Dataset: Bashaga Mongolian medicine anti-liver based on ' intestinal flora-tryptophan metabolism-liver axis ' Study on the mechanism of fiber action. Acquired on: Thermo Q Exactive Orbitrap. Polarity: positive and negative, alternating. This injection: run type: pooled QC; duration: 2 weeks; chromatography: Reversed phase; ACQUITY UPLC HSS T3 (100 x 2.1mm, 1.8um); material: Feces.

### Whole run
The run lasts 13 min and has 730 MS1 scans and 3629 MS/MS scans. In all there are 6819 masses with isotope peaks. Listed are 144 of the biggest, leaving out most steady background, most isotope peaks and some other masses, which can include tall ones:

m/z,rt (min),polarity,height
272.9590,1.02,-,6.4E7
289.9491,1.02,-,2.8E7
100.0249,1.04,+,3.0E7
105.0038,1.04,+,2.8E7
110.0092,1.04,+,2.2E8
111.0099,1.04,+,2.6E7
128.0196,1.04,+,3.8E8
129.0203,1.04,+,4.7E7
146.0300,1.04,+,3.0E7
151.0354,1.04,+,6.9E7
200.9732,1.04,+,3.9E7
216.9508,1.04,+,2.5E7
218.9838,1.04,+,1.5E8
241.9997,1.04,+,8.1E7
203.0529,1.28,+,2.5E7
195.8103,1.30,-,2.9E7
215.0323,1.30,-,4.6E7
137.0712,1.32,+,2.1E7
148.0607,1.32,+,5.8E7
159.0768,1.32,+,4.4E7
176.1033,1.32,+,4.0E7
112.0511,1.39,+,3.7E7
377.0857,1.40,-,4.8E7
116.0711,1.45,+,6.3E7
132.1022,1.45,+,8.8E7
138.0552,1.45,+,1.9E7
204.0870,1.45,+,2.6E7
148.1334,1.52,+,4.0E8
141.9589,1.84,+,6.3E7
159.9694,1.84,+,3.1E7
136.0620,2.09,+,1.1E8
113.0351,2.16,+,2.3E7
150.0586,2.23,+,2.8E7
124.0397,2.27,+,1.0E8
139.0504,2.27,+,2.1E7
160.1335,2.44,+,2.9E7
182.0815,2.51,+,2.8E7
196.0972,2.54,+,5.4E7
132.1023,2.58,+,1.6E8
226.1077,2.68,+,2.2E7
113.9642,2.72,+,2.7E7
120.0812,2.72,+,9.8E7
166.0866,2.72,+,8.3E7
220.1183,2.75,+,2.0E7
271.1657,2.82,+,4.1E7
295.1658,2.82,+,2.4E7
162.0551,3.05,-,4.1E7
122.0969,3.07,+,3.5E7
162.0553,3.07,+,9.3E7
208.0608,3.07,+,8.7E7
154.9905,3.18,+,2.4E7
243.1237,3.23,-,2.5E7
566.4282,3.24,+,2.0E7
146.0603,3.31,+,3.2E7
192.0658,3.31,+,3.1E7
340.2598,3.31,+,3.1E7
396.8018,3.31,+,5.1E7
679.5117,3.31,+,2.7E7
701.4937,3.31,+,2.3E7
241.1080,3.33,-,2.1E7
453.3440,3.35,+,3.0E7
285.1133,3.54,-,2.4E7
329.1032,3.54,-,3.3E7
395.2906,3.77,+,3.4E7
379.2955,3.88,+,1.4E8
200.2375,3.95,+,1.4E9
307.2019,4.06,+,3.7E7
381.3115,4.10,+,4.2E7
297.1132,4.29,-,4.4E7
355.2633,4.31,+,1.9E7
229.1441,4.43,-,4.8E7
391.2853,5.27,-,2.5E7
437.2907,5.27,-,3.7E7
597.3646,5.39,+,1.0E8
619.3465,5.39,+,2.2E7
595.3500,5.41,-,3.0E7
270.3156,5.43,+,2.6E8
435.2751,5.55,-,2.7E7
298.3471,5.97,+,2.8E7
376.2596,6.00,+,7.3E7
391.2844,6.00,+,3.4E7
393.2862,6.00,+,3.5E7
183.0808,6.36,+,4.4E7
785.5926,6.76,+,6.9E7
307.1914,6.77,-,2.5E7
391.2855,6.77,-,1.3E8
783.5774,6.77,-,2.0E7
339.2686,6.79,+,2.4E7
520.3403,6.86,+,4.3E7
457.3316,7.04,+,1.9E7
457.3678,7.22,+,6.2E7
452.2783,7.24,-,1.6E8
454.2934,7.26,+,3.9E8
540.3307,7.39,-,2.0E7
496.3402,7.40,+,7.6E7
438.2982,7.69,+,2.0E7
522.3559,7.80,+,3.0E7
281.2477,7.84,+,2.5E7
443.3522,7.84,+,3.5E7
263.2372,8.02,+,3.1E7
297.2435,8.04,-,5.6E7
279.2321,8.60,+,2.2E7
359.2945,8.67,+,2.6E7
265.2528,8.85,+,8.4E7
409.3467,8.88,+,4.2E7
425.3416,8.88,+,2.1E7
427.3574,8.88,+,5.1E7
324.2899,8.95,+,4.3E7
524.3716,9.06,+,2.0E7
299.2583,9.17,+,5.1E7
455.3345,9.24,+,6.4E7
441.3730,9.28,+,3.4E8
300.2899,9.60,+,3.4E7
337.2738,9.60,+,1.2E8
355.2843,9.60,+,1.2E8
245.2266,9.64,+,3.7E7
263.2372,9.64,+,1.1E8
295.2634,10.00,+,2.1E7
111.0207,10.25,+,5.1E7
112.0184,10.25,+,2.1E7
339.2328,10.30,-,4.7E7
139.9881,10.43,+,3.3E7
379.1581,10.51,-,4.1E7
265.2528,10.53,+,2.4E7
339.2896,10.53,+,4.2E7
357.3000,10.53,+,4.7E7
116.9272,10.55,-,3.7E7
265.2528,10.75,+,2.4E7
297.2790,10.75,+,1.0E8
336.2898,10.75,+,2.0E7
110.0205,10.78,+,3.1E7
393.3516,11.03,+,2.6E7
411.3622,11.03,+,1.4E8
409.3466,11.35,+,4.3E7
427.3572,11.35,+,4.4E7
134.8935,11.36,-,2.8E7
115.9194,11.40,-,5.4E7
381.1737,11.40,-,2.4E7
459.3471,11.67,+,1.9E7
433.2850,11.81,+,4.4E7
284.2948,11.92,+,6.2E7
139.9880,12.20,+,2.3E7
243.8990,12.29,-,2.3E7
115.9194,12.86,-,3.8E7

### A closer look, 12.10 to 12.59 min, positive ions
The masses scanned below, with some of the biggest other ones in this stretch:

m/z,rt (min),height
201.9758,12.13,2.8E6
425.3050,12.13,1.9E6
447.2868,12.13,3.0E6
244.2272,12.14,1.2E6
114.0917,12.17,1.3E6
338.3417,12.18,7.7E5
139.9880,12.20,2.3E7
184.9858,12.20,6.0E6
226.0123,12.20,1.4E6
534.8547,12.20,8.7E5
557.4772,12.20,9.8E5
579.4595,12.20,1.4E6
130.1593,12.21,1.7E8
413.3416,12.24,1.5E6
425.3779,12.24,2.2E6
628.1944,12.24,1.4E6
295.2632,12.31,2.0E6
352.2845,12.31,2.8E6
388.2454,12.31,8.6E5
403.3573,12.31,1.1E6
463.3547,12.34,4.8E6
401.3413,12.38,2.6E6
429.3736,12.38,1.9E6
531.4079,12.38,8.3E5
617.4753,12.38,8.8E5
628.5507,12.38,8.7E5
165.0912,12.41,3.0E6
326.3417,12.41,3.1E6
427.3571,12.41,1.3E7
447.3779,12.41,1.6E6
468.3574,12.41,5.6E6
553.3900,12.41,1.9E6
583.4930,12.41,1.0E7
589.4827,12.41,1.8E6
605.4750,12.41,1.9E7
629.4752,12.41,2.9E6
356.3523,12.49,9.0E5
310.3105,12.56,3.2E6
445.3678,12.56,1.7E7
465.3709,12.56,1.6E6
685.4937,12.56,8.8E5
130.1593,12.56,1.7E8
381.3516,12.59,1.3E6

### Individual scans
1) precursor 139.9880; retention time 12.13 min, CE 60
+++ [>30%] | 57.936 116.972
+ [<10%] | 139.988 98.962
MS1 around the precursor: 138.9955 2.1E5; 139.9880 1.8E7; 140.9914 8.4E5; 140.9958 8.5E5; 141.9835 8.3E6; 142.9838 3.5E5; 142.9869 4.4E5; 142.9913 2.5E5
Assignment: Reads as inorganic or metal-containing ion. Confidence 0.80.

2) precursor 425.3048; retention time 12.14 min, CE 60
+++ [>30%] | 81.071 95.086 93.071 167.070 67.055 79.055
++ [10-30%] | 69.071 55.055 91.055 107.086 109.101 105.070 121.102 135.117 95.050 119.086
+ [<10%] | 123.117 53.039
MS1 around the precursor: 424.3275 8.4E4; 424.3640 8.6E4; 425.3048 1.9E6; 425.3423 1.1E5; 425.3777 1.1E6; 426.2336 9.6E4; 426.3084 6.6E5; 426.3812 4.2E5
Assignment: Likely formula C28H40O3 ([M+H]+, ion C28H41O3+). Confidence 0.90. Likely class: Prenol lipids.
Possible structures for C28H40O3 [M+H]+ (probability): COC1=CC(=O)C(C)=C(CC=C(C)CCC=C(C)CCC=C(C)CCC=C(C)C)C1=O: 0.45; COC1=CC(=O)C(CC=C(C)CCC=C(C)CCC=C(C)CCC=C(C)C)=C(C)C1=O (in silico): 0.03; none of these: 0.52

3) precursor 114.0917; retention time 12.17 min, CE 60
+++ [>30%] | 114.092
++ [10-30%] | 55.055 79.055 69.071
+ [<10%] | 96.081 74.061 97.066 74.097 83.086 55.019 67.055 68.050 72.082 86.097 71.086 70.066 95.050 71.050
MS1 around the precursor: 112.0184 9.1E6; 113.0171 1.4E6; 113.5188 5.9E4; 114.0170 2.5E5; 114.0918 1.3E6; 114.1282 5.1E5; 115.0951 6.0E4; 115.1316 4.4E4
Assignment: Losses from the precursor: NH3 to 97.066, H2O to 96.081, H2O + NH3 to 79.055, CH3NO to 69.071. [M+H]+ of C6H11NO, probably Caprolactam, OC1=NCCCCC1. Confidence 0.71.
Possible structures for C6H11NO [M+H]+ (probability): Caprolactam, OC1=NCCCCC1: 0.71; Cyclohexanone oxime, ON=C1CCCCC1: 0.07; none of these: 0.22

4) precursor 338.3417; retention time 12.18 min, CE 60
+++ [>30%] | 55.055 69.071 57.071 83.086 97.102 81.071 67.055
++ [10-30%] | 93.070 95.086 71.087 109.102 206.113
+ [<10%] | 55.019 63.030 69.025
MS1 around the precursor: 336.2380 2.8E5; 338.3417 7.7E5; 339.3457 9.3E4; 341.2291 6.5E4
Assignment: The ion is C22H44NO+. Confidence 1.00. Likely class: Fatty Acyls.

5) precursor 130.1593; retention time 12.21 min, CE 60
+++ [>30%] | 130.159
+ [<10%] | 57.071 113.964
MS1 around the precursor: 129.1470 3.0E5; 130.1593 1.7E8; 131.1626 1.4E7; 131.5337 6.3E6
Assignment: The ion is C8H20N+. Confidence 0.98. Likely class: Organonitrogen compounds. This scan alone may not settle the call.

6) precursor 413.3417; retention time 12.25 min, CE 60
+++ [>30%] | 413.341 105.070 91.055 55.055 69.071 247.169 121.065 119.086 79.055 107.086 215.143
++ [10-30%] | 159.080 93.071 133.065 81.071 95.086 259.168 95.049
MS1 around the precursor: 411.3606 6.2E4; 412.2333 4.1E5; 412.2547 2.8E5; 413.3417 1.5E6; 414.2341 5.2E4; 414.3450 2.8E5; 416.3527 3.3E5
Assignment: Low-mass fragments fit 121.065 C8H9O+, 119.086 C9H11+, 105.070 C8H9+, 91.055 C7H7+, 79.055 C6H7+. Possible markers: 91.055 (benzyl or tropylium). Formula: undetermined. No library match.

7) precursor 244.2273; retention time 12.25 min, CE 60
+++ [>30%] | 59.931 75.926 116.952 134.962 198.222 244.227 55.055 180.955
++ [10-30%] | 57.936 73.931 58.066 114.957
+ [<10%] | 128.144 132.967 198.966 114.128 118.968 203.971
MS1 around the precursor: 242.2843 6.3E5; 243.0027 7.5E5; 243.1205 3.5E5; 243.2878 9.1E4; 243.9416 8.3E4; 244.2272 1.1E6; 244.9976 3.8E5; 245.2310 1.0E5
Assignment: Losses from the precursor: CH2O2 to 198.222. Likely formula C14H29NO2 ([M+H]+, ion C14H30NO2+). Much of the strong signal is not assigned to this ion.

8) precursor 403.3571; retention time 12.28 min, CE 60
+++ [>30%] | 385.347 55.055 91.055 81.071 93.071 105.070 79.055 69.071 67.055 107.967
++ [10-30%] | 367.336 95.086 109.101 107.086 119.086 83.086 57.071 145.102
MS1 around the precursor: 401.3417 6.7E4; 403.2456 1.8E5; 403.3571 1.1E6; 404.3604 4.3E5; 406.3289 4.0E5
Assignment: The ion is C27H47O2+. Confidence 0.99.

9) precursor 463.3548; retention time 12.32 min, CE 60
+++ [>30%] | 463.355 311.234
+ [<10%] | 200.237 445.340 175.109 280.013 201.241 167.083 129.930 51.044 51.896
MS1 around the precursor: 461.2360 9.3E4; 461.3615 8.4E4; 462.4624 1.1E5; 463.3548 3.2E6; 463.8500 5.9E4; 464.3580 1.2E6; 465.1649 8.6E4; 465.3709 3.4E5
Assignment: The ion is C30H48NaO2+. This ion alone may not settle the call.

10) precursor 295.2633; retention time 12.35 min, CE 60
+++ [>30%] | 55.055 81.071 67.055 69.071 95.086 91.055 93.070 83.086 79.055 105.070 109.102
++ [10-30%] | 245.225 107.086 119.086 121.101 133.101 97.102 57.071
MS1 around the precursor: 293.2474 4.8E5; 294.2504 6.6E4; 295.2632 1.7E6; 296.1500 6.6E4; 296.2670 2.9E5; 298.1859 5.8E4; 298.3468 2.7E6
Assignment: A weak lead: FA 18:1;O methyl ester, C19H36O3, [M+H-H2O]+. Confidence 0.65.

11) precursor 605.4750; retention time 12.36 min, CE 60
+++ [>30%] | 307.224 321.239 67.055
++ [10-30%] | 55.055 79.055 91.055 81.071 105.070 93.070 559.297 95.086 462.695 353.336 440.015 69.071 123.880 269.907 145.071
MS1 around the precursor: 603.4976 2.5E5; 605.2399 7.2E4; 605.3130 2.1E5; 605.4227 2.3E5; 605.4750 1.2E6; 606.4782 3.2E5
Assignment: Low-mass fragments fit 105.070 C8H9+, 91.055 C7H7+, 81.071 C6H9+, 79.055 C6H7+, 67.055 C5H7+. Possible markers: 91.055 (benzyl or tropylium). Ranked ion formulas (unconfirmed): C32H65N2O8+, score 0.17. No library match.

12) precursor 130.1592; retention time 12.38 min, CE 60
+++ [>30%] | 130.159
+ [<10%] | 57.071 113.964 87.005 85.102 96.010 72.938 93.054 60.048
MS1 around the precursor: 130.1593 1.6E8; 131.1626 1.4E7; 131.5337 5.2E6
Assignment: Losses from the precursor: C2H7N to 85.102. Tentative composition C8H20N+. Confidence 0.57.

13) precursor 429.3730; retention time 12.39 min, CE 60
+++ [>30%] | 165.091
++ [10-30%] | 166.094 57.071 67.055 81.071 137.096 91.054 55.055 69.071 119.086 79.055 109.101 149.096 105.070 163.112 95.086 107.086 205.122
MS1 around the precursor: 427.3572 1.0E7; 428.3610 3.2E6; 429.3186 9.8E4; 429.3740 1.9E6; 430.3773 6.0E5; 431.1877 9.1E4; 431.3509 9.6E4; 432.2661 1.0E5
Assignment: Likely formula C29H48O2 ([M+H]+, ion C29H49O2+). Confidence 0.82.

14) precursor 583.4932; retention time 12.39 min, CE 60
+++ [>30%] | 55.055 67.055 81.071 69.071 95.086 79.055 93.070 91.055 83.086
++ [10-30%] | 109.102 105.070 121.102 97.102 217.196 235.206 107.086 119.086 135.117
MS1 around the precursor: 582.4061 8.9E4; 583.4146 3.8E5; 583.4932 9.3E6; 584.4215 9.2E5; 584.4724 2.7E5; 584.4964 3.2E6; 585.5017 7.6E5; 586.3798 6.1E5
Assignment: Low-mass fragments fit 95.086 C7H11+, 81.071 C6H9+, 79.055 C6H7+, 69.071 C5H9+, 67.055 C5H7+. Formula: undetermined. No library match.

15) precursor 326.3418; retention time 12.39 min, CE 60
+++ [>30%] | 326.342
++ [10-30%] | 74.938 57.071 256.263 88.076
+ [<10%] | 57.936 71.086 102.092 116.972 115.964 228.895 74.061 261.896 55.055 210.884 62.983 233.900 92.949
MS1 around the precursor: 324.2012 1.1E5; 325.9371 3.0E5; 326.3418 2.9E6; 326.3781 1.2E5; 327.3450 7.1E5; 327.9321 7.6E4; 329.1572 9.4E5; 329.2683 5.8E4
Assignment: The ion is C21H44NO+.

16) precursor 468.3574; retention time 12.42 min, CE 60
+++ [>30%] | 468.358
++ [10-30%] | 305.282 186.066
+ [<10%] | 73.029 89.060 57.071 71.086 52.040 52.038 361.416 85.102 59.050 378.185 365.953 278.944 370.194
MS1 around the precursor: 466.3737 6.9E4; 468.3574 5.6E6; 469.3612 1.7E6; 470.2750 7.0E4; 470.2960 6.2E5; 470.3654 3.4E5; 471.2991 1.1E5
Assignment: Low-mass fragments fit 89.060 C4H9O2+, 85.102 C6H13+, 73.029 C3H5O2+, 71.086 C5H11+. Possible markers: 89.060 (polyethylene glycol unit). Formula: undetermined. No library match.

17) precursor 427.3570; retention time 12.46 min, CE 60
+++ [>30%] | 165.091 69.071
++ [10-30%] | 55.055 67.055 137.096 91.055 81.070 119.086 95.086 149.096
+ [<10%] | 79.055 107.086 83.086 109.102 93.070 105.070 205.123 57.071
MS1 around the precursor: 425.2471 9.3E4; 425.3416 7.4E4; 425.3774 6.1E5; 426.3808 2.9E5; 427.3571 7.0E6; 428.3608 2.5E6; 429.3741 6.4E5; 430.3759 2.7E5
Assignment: [M+H]+ of C29H46O2; a weak lead is CC(C)=CCCC(C)=CCCC(C)CCCC1(C)CCc2c(C)c(O)c(C)c(C)c2O1 or something close to it. Confidence 0.51. Likely class: Prenol lipids.
Possible structures for C29H46O2 [M+H]+ (probability): CC(C)=CCCC(C)=CCCC(C)CCCC1(C)CCc2c(C)c(O)c(C)c(C)c2O1: 0.32; none of these: 0.68

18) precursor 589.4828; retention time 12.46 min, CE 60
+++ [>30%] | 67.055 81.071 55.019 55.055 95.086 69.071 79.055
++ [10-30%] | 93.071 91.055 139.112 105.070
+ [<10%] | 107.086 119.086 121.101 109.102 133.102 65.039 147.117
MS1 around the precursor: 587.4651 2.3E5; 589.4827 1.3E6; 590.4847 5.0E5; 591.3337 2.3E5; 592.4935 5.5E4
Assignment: Tentative composition C37H65O5+. Confidence 0.62.
Possible structures for C37H64O5 [M+H]+ (probability): CCCCCCCCCCC1OC1CCC1OC1CCC1OC1CCCCCCCCCCCCC1=CC(C)OC1=O: 0.11; none of these: 0.89

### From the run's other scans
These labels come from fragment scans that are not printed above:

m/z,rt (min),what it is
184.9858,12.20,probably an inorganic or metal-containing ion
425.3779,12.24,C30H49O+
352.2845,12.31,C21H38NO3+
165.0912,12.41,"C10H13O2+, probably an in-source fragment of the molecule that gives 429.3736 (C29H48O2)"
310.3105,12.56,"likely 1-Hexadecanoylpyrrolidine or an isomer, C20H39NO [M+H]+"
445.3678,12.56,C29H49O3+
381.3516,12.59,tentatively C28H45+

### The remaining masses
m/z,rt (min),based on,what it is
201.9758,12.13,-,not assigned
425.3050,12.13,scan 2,probably C28H40O3 [M+H]+
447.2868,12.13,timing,probably [M+Na]+ of the molecule that gives 425.3050 (C28H40O3)
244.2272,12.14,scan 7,probably C14H29NO2 [M+H]+ (the spectrum may be mixed)
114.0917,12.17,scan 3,"likely Caprolactam, C6H11NO [M+H]+, usually a lab contaminant"
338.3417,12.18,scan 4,C22H44NO+
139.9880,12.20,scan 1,probably an inorganic or metal-containing ion
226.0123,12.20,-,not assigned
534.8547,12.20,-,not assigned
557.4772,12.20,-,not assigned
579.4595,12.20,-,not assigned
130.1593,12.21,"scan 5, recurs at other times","probably C8H20N+ (perhaps background, or a peak's tail)"
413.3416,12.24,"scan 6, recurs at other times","not assigned (perhaps background, or a peak's tail)"
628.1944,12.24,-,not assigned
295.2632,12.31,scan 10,"tentatively FA 18:1;O methyl ester, C19H36O3 [M+H-H2O]+"
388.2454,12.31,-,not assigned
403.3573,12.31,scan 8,C27H47O2+
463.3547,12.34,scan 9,probably C30H48NaO2+
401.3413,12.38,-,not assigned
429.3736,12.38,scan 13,probably C29H48O2 [M+H]+
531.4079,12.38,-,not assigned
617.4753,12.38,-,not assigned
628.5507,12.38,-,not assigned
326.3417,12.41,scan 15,probably C21H44NO+
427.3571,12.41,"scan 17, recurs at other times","tentatively CC(C)=CCCC(C)=CCCC(C)CCCC1(C)CCc2c(C)c(O)c(C)c(C)c2O1 or an isomer, C29H46O2 [M+H]+ (perhaps background, or a peak's tail)"
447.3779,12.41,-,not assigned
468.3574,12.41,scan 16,not assigned
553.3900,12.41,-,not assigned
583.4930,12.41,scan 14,not assigned
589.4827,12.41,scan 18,tentatively C37H65O5+
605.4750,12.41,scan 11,not assigned
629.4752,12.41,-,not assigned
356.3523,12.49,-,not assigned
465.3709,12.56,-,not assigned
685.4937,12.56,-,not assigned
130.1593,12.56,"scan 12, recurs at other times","tentatively C8H20N+ (perhaps background, or a peak's tail)"

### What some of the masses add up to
- At 12.13 min, 2 masses probably come from one molecule, C28H40O3: 425.3050 [M+H]+ and 447.2868 [M+Na]+.
- At 12.38 min, 2 masses probably come from one molecule, C29H48O2: 429.3736 [M+H]+ and 165.0912 fragment.